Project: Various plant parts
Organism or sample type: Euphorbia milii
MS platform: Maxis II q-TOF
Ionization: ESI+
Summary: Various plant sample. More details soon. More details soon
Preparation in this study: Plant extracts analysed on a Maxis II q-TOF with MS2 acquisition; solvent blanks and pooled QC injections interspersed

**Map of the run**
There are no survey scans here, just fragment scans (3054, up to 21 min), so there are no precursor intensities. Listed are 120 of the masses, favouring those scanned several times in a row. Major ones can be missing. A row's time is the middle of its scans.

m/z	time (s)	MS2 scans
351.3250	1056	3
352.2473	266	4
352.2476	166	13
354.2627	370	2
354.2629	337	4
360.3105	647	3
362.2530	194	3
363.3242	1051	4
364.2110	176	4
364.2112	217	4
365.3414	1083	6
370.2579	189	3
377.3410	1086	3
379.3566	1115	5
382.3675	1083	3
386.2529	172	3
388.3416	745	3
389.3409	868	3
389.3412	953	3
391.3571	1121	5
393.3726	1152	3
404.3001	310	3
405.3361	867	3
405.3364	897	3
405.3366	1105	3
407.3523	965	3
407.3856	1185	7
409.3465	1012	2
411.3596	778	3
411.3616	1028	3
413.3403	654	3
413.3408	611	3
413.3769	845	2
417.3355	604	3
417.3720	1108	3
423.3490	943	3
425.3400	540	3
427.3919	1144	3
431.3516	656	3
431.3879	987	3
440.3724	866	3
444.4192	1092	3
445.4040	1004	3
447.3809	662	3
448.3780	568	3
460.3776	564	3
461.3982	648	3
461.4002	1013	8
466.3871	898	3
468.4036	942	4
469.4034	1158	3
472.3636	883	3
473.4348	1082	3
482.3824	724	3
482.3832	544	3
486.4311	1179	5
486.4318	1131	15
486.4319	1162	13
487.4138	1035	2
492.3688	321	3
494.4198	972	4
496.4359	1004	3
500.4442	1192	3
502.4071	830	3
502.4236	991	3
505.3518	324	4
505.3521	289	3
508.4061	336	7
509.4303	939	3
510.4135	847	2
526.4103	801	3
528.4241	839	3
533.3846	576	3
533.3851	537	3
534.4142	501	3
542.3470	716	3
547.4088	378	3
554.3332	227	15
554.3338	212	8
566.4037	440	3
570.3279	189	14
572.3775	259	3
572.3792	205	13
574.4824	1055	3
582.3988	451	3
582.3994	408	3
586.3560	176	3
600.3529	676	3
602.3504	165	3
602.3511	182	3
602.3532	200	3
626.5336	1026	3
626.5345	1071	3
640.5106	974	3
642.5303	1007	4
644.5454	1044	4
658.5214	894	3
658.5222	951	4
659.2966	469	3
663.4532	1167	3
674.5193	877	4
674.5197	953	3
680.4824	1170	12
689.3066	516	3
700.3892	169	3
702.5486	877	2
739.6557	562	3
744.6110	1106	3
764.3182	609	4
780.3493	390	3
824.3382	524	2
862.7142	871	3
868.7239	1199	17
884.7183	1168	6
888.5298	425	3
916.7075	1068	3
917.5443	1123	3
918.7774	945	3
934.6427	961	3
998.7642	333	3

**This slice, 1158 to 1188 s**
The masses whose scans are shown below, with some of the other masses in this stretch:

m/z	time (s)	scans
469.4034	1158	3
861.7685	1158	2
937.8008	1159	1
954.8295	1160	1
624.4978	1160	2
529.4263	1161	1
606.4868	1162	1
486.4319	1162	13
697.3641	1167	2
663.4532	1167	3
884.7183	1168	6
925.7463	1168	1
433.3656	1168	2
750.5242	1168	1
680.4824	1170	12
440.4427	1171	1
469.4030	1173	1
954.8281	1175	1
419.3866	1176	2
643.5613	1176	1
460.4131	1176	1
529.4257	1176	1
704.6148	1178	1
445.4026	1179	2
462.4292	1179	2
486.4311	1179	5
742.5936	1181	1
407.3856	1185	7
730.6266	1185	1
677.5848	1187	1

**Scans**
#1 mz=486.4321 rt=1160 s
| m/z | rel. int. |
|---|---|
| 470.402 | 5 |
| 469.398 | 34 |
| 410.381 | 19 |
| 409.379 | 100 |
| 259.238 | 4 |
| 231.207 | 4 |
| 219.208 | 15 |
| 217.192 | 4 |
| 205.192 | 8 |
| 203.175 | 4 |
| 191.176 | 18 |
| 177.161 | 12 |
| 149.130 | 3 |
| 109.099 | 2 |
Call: Ion formula probably C32H56NO2+. This ion alone may not settle the call.

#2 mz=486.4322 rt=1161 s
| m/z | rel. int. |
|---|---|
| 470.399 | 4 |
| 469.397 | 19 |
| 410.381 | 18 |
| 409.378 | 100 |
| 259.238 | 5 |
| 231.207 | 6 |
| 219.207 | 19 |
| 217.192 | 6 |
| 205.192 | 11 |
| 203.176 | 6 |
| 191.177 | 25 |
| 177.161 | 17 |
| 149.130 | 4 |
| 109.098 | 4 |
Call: Ion formula probably C32H56NO2+. This ion alone may not settle the call.

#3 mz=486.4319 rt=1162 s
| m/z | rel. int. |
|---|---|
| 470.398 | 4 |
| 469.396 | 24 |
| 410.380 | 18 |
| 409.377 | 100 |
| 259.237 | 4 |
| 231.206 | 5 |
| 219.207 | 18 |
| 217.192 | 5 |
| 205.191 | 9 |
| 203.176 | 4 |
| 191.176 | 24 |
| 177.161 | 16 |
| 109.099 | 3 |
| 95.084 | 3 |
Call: Ion formula probably C32H56NO2+. This ion alone may not settle the call. Some main peaks are unassigned, so the spectrum may be mixed.

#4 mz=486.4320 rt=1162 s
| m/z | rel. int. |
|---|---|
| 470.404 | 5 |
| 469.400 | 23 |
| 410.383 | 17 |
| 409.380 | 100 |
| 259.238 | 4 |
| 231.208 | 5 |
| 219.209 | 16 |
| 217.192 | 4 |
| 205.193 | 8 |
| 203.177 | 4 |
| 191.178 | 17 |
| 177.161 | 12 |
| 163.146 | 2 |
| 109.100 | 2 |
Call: Fragment formulas: 469.400 C32H53O2+, 409.380 C30H49+, 219.209 C16H27+, 205.193 C15H25+, 191.178 C14H23+, 177.161 C13H21+. Likely formula C32H52O2 ([M+NH4]+, ion C32H56NO2+). Likely class: Prenol lipids.
Possible structures for C32H52O2 [M+NH4]+ (probability):
  lupeol acetate, C=C(C)C1CCC2(C)CCC3(C)C(CCC4C5(C)CCC(OC(C)=O)C(C)(C)C5CCC43C)C12, p=19%
  taraxasterol acetate, C=C1CCC2(C)CCC3(C)C(CCC4C5(C)CCC(OC(C)=O)C(C)(C)C5CCC43C)C2C1C, p=12%
  Germanicol acetate, CC(=O)OC1CCC2(C)C(CCC3(C)C2CCC2C4=CC(C)(C)CCC4(C)CCC23C)C1(C)C, p=9%
  not listed, p=60%

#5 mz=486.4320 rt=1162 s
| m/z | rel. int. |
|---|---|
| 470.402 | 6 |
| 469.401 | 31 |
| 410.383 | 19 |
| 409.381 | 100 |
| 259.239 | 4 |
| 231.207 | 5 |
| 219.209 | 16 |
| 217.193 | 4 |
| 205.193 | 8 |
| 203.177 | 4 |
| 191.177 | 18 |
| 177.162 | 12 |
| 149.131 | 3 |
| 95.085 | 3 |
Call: Peaks explained: 469.401 C32H53O2+, 409.381 C30H49+, 219.209 C16H27+, 191.177 C14H23+. Likely formula C32H52O2 ([M+NH4]+, ion C32H56NO2+). Likely class: Prenol lipids.
Possible structures for C32H52O2 [M+NH4]+ (probability):
  lupeol acetate, C=C(C)C1CCC2(C)CCC3(C)C(CCC4C5(C)CCC(OC(C)=O)C(C)(C)C5CCC43C)C12, p=19%
  taraxasterol acetate, C=C1CCC2(C)CCC3(C)C(CCC4C5(C)CCC(OC(C)=O)C(C)(C)C5CCC43C)C2C1C, p=12%
  Germanicol acetate, CC(=O)OC1CCC2(C)C(CCC3(C)C2CCC2C4=CC(C)(C)CCC4(C)CCC23C)C1(C)C, p=9%
  not listed, p=60%

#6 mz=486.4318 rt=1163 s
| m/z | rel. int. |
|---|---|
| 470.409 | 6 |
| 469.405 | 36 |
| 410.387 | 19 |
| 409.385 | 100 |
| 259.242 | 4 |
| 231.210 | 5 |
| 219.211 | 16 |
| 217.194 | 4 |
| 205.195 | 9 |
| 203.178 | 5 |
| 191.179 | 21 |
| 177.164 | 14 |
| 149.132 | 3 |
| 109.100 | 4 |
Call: Fragment formulas: 469.405 C32H53O2+, 409.385 C30H49+, 191.179 C14H23+. Composition C32H56NO2+; not identified further. Likely class: Prenol lipids.

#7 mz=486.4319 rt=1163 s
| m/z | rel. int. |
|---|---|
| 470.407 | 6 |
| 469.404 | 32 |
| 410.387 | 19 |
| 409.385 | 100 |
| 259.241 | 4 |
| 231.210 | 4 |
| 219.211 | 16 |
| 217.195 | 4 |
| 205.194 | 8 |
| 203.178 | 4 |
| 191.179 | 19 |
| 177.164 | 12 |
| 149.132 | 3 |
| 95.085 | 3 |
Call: Assigned product ions: 469.404 C32H53O2+, 409.385 C30H49+, 219.211 C16H27+, 191.179 C14H23+. Composition C32H56NO2+; not identified further. Likely class: Prenol lipids.

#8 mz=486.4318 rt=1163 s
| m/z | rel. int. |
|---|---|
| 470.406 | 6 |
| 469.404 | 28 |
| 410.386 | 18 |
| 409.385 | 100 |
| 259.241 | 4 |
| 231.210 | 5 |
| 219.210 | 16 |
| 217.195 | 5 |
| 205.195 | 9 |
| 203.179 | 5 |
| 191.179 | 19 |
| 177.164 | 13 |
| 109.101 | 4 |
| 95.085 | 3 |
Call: Fragments: 469.404 C32H53O2+, 409.385 C30H49+. Composition C32H56NO2+; not identified further. Likely class: Prenol lipids.

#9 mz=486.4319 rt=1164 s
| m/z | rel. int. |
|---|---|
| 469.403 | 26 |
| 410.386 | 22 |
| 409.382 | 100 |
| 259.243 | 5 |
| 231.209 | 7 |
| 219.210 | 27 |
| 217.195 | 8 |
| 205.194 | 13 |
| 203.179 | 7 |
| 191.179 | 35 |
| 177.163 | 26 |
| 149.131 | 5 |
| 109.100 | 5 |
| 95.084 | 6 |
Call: Assigned ions: 409.382 C30H49+, 219.210 C16H27+, 191.179 C14H23+. Likely formula C32H52O2 ([M+NH4]+, ion C32H56NO2+). Likely class: Prenol lipids.
Possible structures for C32H52O2 [M+NH4]+ (probability):
  lupeol acetate, C=C(C)C1CCC2(C)CCC3(C)C(CCC4C5(C)CCC(OC(C)=O)C(C)(C)C5CCC43C)C12, p=19%
  taraxasterol acetate, C=C1CCC2(C)CCC3(C)C(CCC4C5(C)CCC(OC(C)=O)C(C)(C)C5CCC43C)C2C1C, p=12%
  Germanicol acetate, CC(=O)OC1CCC2(C)C(CCC3(C)C2CCC2C4=CC(C)(C)CCC4(C)CCC23C)C1(C)C, p=9%
  not listed, p=60%

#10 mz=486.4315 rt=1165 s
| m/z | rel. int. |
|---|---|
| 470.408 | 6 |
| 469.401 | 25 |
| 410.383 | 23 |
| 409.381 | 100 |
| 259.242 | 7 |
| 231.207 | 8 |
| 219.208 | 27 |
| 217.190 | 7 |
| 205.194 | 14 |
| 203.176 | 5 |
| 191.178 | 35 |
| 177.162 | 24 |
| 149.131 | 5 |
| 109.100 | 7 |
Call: Fragments: 469.401 C32H53O2+, 409.381 C30H49+, 219.208 C16H27+, 205.194 C15H25+, 191.178 C14H23+, 177.162 C13H21+. Likely formula C32H52O2 ([M+NH4]+, ion C32H56NO2+). Likely class: Prenol lipids.
Possible structures for C32H52O2 [M+NH4]+ (probability):
  lupeol acetate, C=C(C)C1CCC2(C)CCC3(C)C(CCC4C5(C)CCC(OC(C)=O)C(C)(C)C5CCC43C)C12, p=19%
  taraxasterol acetate, C=C1CCC2(C)CCC3(C)C(CCC4C5(C)CCC(OC(C)=O)C(C)(C)C5CCC43C)C2C1C, p=12%
  Germanicol acetate, CC(=O)OC1CCC2(C)C(CCC3(C)C2CCC2C4=CC(C)(C)CCC4(C)CCC23C)C1(C)C, p=9%
  not listed, p=60%

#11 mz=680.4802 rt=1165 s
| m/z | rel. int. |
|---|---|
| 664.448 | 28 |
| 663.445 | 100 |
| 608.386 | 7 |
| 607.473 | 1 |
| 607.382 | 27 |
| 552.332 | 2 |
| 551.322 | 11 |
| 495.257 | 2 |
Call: [M+NH4]+ of C42H63O4P; best candidate, uncertain: Tris(2,4-di-tert-butylphenyl)phosphate, CC(C)(C)c1ccc(OP(=O)(Oc2ccc(C(C)(C)C)cc2C(C)(C)C)Oc2ccc(C(C)(C)C)cc2C(C)(C)C)c(C(C)(C)C)c1. This scan alone may not settle the call.
Possible structures for C42H63O4P [M+NH4]+ (probability):
  Tris(2,4-di-tert-butylphenyl)phosphate, CC(C)(C)c1ccc(OP(=O)(Oc2ccc(C(C)(C)C)cc2C(C)(C)C)Oc2ccc(C(C)(C)C)cc2C(C)(C)C)c(C(C)(C)C)c1, p=68%
  not listed, p=32%

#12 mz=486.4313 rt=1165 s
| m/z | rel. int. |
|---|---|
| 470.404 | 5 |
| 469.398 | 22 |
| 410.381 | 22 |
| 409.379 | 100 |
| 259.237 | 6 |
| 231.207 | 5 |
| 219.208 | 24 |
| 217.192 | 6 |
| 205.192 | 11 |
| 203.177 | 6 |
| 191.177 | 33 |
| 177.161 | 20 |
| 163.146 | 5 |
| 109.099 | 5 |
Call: Fragments: 409.379 C30H49+, 219.208 C16H27+, 191.177 C14H23+. Likely formula C32H52O2 ([M+NH4]+, ion C32H56NO2+). Likely class: Prenol lipids.
Possible structures for C32H52O2 [M+NH4]+ (probability):
  lupeol acetate, C=C(C)C1CCC2(C)CCC3(C)C(CCC4C5(C)CCC(OC(C)=O)C(C)(C)C5CCC43C)C12, p=19%
  taraxasterol acetate, C=C1CCC2(C)CCC3(C)C(CCC4C5(C)CCC(OC(C)=O)C(C)(C)C5CCC43C)C2C1C, p=12%
  Germanicol acetate, CC(=O)OC1CCC2(C)C(CCC3(C)C2CCC2C4=CC(C)(C)CCC4(C)CCC23C)C1(C)C, p=9%
  not listed, p=60%

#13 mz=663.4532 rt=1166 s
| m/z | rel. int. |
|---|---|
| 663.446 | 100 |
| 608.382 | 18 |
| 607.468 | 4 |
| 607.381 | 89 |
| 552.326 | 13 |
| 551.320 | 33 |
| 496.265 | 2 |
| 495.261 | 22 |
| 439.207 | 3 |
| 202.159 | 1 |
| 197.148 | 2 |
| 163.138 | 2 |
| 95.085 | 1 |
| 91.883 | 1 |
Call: Appears at about the same time as scan 11, and the two masses fit one molecule, C42H63O4P, as [M+NH4]+ there and [M+H]+ here. The ion is then C42H64O4P+.

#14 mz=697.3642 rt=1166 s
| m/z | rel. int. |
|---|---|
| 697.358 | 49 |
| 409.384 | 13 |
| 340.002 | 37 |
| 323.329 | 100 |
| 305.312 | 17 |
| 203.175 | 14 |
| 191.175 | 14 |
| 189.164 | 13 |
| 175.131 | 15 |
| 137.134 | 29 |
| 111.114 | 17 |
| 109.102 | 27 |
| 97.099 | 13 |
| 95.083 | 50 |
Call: By mass alone: 137.134 C10H17+, 109.102 C8H13+. No confident formula. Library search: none.

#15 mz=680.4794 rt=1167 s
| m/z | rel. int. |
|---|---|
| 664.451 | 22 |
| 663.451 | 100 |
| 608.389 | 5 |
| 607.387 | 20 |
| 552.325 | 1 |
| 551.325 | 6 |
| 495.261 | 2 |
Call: Mass differences fit NH3 to 663.451. [M+NH4]+ of C42H63O4P; best candidate, uncertain: Tris(2,4-di-tert-butylphenyl)phosphate, CC(C)(C)c1ccc(OP(=O)(Oc2ccc(C(C)(C)C)cc2C(C)(C)C)Oc2ccc(C(C)(C)C)cc2C(C)(C)C)c(C(C)(C)C)c1. This scan alone may not settle the call.
Possible structures for C42H63O4P [M+NH4]+ (probability):
  Tris(2,4-di-tert-butylphenyl)phosphate, CC(C)(C)c1ccc(OP(=O)(Oc2ccc(C(C)(C)C)cc2C(C)(C)C)Oc2ccc(C(C)(C)C)cc2C(C)(C)C)c(C(C)(C)C)c1, p=70%
  not listed, p=30%

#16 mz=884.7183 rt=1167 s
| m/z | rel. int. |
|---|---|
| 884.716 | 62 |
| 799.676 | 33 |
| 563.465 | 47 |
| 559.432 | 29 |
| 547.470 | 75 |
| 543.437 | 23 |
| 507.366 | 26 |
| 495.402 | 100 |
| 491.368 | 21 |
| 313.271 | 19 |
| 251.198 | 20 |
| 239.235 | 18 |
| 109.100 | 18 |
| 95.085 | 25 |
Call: No confident formula. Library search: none.

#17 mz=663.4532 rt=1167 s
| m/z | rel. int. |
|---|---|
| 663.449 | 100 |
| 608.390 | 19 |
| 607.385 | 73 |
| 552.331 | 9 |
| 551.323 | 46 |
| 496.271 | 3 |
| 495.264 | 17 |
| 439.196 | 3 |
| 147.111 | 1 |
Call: Elutes with scan 11, and the two masses fit one molecule, C42H63O4P, as [M+NH4]+ there and [M+H]+ here. So this ion is probably C42H64O4P+.

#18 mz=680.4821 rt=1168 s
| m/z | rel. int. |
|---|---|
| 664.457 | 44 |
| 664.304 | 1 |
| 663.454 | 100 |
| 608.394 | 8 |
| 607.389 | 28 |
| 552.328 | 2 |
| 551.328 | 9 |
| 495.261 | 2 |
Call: Mass differences fit NH3 to 663.454. Assigned ions: 663.454 C42H64O4P+, 607.389 C38H56O4P+, 551.328 C34H48O4P+. [M+NH4]+ of C42H63O4P; best candidate, uncertain: Tris(2,4-di-tert-butylphenyl)phosphate, CC(C)(C)c1ccc(OP(=O)(Oc2ccc(C(C)(C)C)cc2C(C)(C)C)Oc2ccc(C(C)(C)C)cc2C(C)(C)C)c(C(C)(C)C)c1.
Possible structures for C42H63O4P [M+NH4]+ (probability):
  Tris(2,4-di-tert-butylphenyl)phosphate, CC(C)(C)c1ccc(OP(=O)(Oc2ccc(C(C)(C)C)cc2C(C)(C)C)Oc2ccc(C(C)(C)C)cc2C(C)(C)C)c(C(C)(C)C)c1, p=67%
  not listed, p=33%

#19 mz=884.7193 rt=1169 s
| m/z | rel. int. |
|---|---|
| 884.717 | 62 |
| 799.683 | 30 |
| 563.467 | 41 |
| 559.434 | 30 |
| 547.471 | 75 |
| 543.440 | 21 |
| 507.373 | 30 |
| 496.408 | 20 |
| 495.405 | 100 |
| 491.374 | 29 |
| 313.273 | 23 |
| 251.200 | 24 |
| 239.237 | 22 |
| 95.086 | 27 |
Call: No confident formula. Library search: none.

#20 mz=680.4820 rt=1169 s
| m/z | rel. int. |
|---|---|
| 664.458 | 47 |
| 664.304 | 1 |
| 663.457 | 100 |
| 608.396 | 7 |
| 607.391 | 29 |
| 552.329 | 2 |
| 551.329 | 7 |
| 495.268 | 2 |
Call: Mass differences fit NH3 to 663.457. [M+NH4]+ of C42H63O4P; best candidate, uncertain: Tris(2,4-di-tert-butylphenyl)phosphate, CC(C)(C)c1ccc(OP(=O)(Oc2ccc(C(C)(C)C)cc2C(C)(C)C)Oc2ccc(C(C)(C)C)cc2C(C)(C)C)c(C(C)(C)C)c1.
Possible structures for C42H63O4P [M+NH4]+ (probability):
  Tris(2,4-di-tert-butylphenyl)phosphate, CC(C)(C)c1ccc(OP(=O)(Oc2ccc(C(C)(C)C)cc2C(C)(C)C)Oc2ccc(C(C)(C)C)cc2C(C)(C)C)c(C(C)(C)C)c1, p=67%
  not listed, p=33%

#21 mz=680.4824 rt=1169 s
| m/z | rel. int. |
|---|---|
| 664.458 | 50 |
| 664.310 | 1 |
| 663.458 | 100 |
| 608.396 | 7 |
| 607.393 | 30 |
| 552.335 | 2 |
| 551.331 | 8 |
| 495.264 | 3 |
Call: Mass differences fit NH3 to 663.458. Fragment formulas: 663.458 C42H64O4P+, 607.393 C38H56O4P+, 551.331 C34H48O4P+. [M+NH4]+ of C42H63O4P; best candidate, uncertain: Tris(2,4-di-tert-butylphenyl)phosphate, CC(C)(C)c1ccc(OP(=O)(Oc2ccc(C(C)(C)C)cc2C(C)(C)C)Oc2ccc(C(C)(C)C)cc2C(C)(C)C)c(C(C)(C)C)c1.
Possible structures for C42H63O4P [M+NH4]+ (probability):
  Tris(2,4-di-tert-butylphenyl)phosphate, CC(C)(C)c1ccc(OP(=O)(Oc2ccc(C(C)(C)C)cc2C(C)(C)C)Oc2ccc(C(C)(C)C)cc2C(C)(C)C)c(C(C)(C)C)c1, p=67%
  not listed, p=33%

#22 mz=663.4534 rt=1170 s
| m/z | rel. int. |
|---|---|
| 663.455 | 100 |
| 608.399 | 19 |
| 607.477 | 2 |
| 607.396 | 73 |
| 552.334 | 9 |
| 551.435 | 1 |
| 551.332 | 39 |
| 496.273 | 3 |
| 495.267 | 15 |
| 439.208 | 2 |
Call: Comes out with scan 11, and together they fit one molecule, C42H63O4P, as [M+NH4]+ there and [M+H]+ here. Peaks explained: 607.396 C38H56O4P+, 551.332 C34H48O4P+, 495.267 C30H40O4P+. Formula C42H63O4P, ion [M+H]+. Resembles Tris(2,4-di-tert-butylphenyl)phosphate (CC(C)(C)c1ccc(OP(=O)(Oc2ccc(C(C)(C)C)cc2C(C)(C)C)Oc2ccc(C(C)(C)C)cc2C(C)(C)C)c(C(C)(C)C)c1) but not peak for peak; possibly an isomer. Compound class: Organic phosphoric acids and derivatives.

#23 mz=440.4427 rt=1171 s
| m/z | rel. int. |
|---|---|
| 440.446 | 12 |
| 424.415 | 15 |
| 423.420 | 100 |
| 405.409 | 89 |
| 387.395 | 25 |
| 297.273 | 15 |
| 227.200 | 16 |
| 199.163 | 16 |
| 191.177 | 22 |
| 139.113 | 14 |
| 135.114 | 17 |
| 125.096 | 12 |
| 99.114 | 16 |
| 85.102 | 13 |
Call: Mass differences fit H2O + NH3 to 405.409. Probably FA 28:1, C28H54O2, as [M+NH4]+.

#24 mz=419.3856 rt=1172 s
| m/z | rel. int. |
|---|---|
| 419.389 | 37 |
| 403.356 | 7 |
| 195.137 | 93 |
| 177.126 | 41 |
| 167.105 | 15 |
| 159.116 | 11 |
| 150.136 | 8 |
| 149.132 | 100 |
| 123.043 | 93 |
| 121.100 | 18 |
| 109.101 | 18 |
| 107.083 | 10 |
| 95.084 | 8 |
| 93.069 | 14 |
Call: Ion formula probably C28H51O2+. This scan alone may not settle the call.
Possible structures for C28H50O2 [M+H]+ (probability):
  [(Z)-octadec-9-enyl] 3-cyclohexyl-2-methylprop-2-enoate, CCCCCCCCC=CCCCCCCCCOC(=O)C(C)=CC1CCCCC1, p=10%
  CCCCCCCCC=CCCCCCCCCOC(=O)C1C(C=C(C)C)C1(C)C (in silico), p=6%
  not listed, p=84%

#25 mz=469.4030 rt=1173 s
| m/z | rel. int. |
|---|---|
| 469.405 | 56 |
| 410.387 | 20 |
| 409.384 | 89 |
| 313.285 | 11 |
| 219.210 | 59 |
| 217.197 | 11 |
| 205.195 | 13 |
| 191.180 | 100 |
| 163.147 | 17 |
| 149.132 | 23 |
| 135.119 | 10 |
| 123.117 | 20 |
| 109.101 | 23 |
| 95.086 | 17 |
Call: Assigned ions: 409.384 C30H49+, 191.180 C14H23+. Likely formula C32H52O2 ([M+H]+, ion C32H53O2+). Likely class: Prenol lipids.
Possible structures for C32H52O2 [M+H]+ (probability):
  beta-amyrin acetate, CC(=O)OC1CCC2(C)C(CCC3(C)C2CC=C2C4CC(C)(C)CCC4(C)CCC23C)C1(C)C, p=7%
  CC(=O)OC1CCC2(C)C(CCC3(C)C2CC=C2C4C(C)C(C)CCC4(C)CCC23C)C1(C)C, p=7%
  not listed, p=86%

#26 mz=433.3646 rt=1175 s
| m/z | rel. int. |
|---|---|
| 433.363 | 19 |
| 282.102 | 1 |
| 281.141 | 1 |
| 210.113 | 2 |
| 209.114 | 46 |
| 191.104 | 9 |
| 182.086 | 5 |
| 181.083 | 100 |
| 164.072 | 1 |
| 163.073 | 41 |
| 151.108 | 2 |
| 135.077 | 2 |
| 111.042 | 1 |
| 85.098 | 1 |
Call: Ranked ion formulas (unconfirmed): C23H49N2O5+, score 0.60. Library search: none.

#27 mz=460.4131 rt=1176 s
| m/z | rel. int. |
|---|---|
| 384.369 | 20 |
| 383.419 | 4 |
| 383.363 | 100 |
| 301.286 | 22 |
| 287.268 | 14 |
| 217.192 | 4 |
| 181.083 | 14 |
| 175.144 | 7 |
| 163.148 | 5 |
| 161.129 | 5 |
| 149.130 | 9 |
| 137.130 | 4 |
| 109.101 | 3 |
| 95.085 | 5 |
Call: Peaks explained: 383.363 C28H47+, 301.286 C22H37+, 163.148 C12H19+, 95.085 C7H11+. Ion formula probably C30H54NO2+. Likely class: Steroids and steroid derivatives.
Possible structures for C30H50O2 [M+NH4]+ (probability):
  Campesteryl acetate, CC(=O)OC1CCC2(C)C(=CCC3C2CCC2(C)C(C(C)CCC(C)C(C)C)CCC32)C1, p=9%
  CC(=O)OC1CCC2(C)C(CCC3=C4CCC(C(C)CCC(C)C(C)C)C4(C)CCC32)C1, p=6%
  CC(=O)OC1CCC2(C)C(=C1C)CCC1C2CCC2(C)C(C(C)CCCC(C)C)CCC12, p=5%
  not listed, p=80%

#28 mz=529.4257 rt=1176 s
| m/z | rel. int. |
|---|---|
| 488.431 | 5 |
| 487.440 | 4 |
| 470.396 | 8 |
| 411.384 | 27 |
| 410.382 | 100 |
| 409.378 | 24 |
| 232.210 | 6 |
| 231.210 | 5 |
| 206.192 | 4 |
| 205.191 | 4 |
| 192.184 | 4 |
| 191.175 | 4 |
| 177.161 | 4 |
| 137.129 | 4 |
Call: Assigned product ions: 409.378 C30H49+, 231.210 C17H27+. Ion formula probably C31H61O4S+.

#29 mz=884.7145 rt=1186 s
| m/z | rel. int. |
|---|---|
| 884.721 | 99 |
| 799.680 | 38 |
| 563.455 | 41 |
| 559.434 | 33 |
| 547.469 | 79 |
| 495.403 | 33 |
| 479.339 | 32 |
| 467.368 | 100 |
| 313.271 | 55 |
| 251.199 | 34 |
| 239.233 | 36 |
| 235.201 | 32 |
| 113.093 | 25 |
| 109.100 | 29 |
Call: No confident formula. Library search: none.

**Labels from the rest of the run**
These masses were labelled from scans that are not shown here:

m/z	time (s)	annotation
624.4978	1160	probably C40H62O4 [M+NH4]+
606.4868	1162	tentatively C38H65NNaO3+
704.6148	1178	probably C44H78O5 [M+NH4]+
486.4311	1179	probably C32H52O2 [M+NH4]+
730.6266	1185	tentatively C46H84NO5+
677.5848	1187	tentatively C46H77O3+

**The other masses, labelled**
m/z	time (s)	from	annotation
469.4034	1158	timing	probably [M+H]+ of the molecule that gives 486.4319 (C32H52O2)
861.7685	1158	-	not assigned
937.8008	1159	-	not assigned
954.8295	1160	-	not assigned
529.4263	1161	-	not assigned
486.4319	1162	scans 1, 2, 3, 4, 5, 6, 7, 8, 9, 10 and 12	probably C32H52O2 [M+NH4]+
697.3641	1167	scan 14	not assigned
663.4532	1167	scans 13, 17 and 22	tentatively Tris(2,4-di-tert-butylphenyl)phosphate or an isomer, C42H63O4P [M+H]+, usually a lab contaminant
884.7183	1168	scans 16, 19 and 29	not assigned
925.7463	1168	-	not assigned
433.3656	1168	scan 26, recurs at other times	not assigned (perhaps background, or a peak's tail)
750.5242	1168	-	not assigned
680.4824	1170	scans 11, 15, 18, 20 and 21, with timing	probably [M+NH4]+ of the molecule that gives 663.4532 (tentatively Tris(2,4-di-tert-butylphenyl)phosphate or an isomer), usually a lab contaminant
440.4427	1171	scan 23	likely FA 28:1, C28H54O2 [M+NH4]+
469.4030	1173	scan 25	probably C32H52O2 [M+H]+
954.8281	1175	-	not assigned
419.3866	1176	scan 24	tentatively C28H51O2+
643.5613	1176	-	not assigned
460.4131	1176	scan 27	tentatively C30H54NO2+
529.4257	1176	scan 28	tentatively C31H61O4S+
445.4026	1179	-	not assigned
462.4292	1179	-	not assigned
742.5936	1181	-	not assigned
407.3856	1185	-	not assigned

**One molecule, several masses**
- At 1162 s, 2 masses probably come from one molecule, C32H52O2: 486.4319 [M+NH4]+ and 469.4034 [M+H]+.
- At 1167 s, 2 masses probably come from one molecule, tentatively Tris(2,4-di-tert-butylphenyl)phosphate or an isomer (C42H63O4P), usually a lab contaminant: 663.4532 [M+H]+ and 680.4824 [M+NH4]+.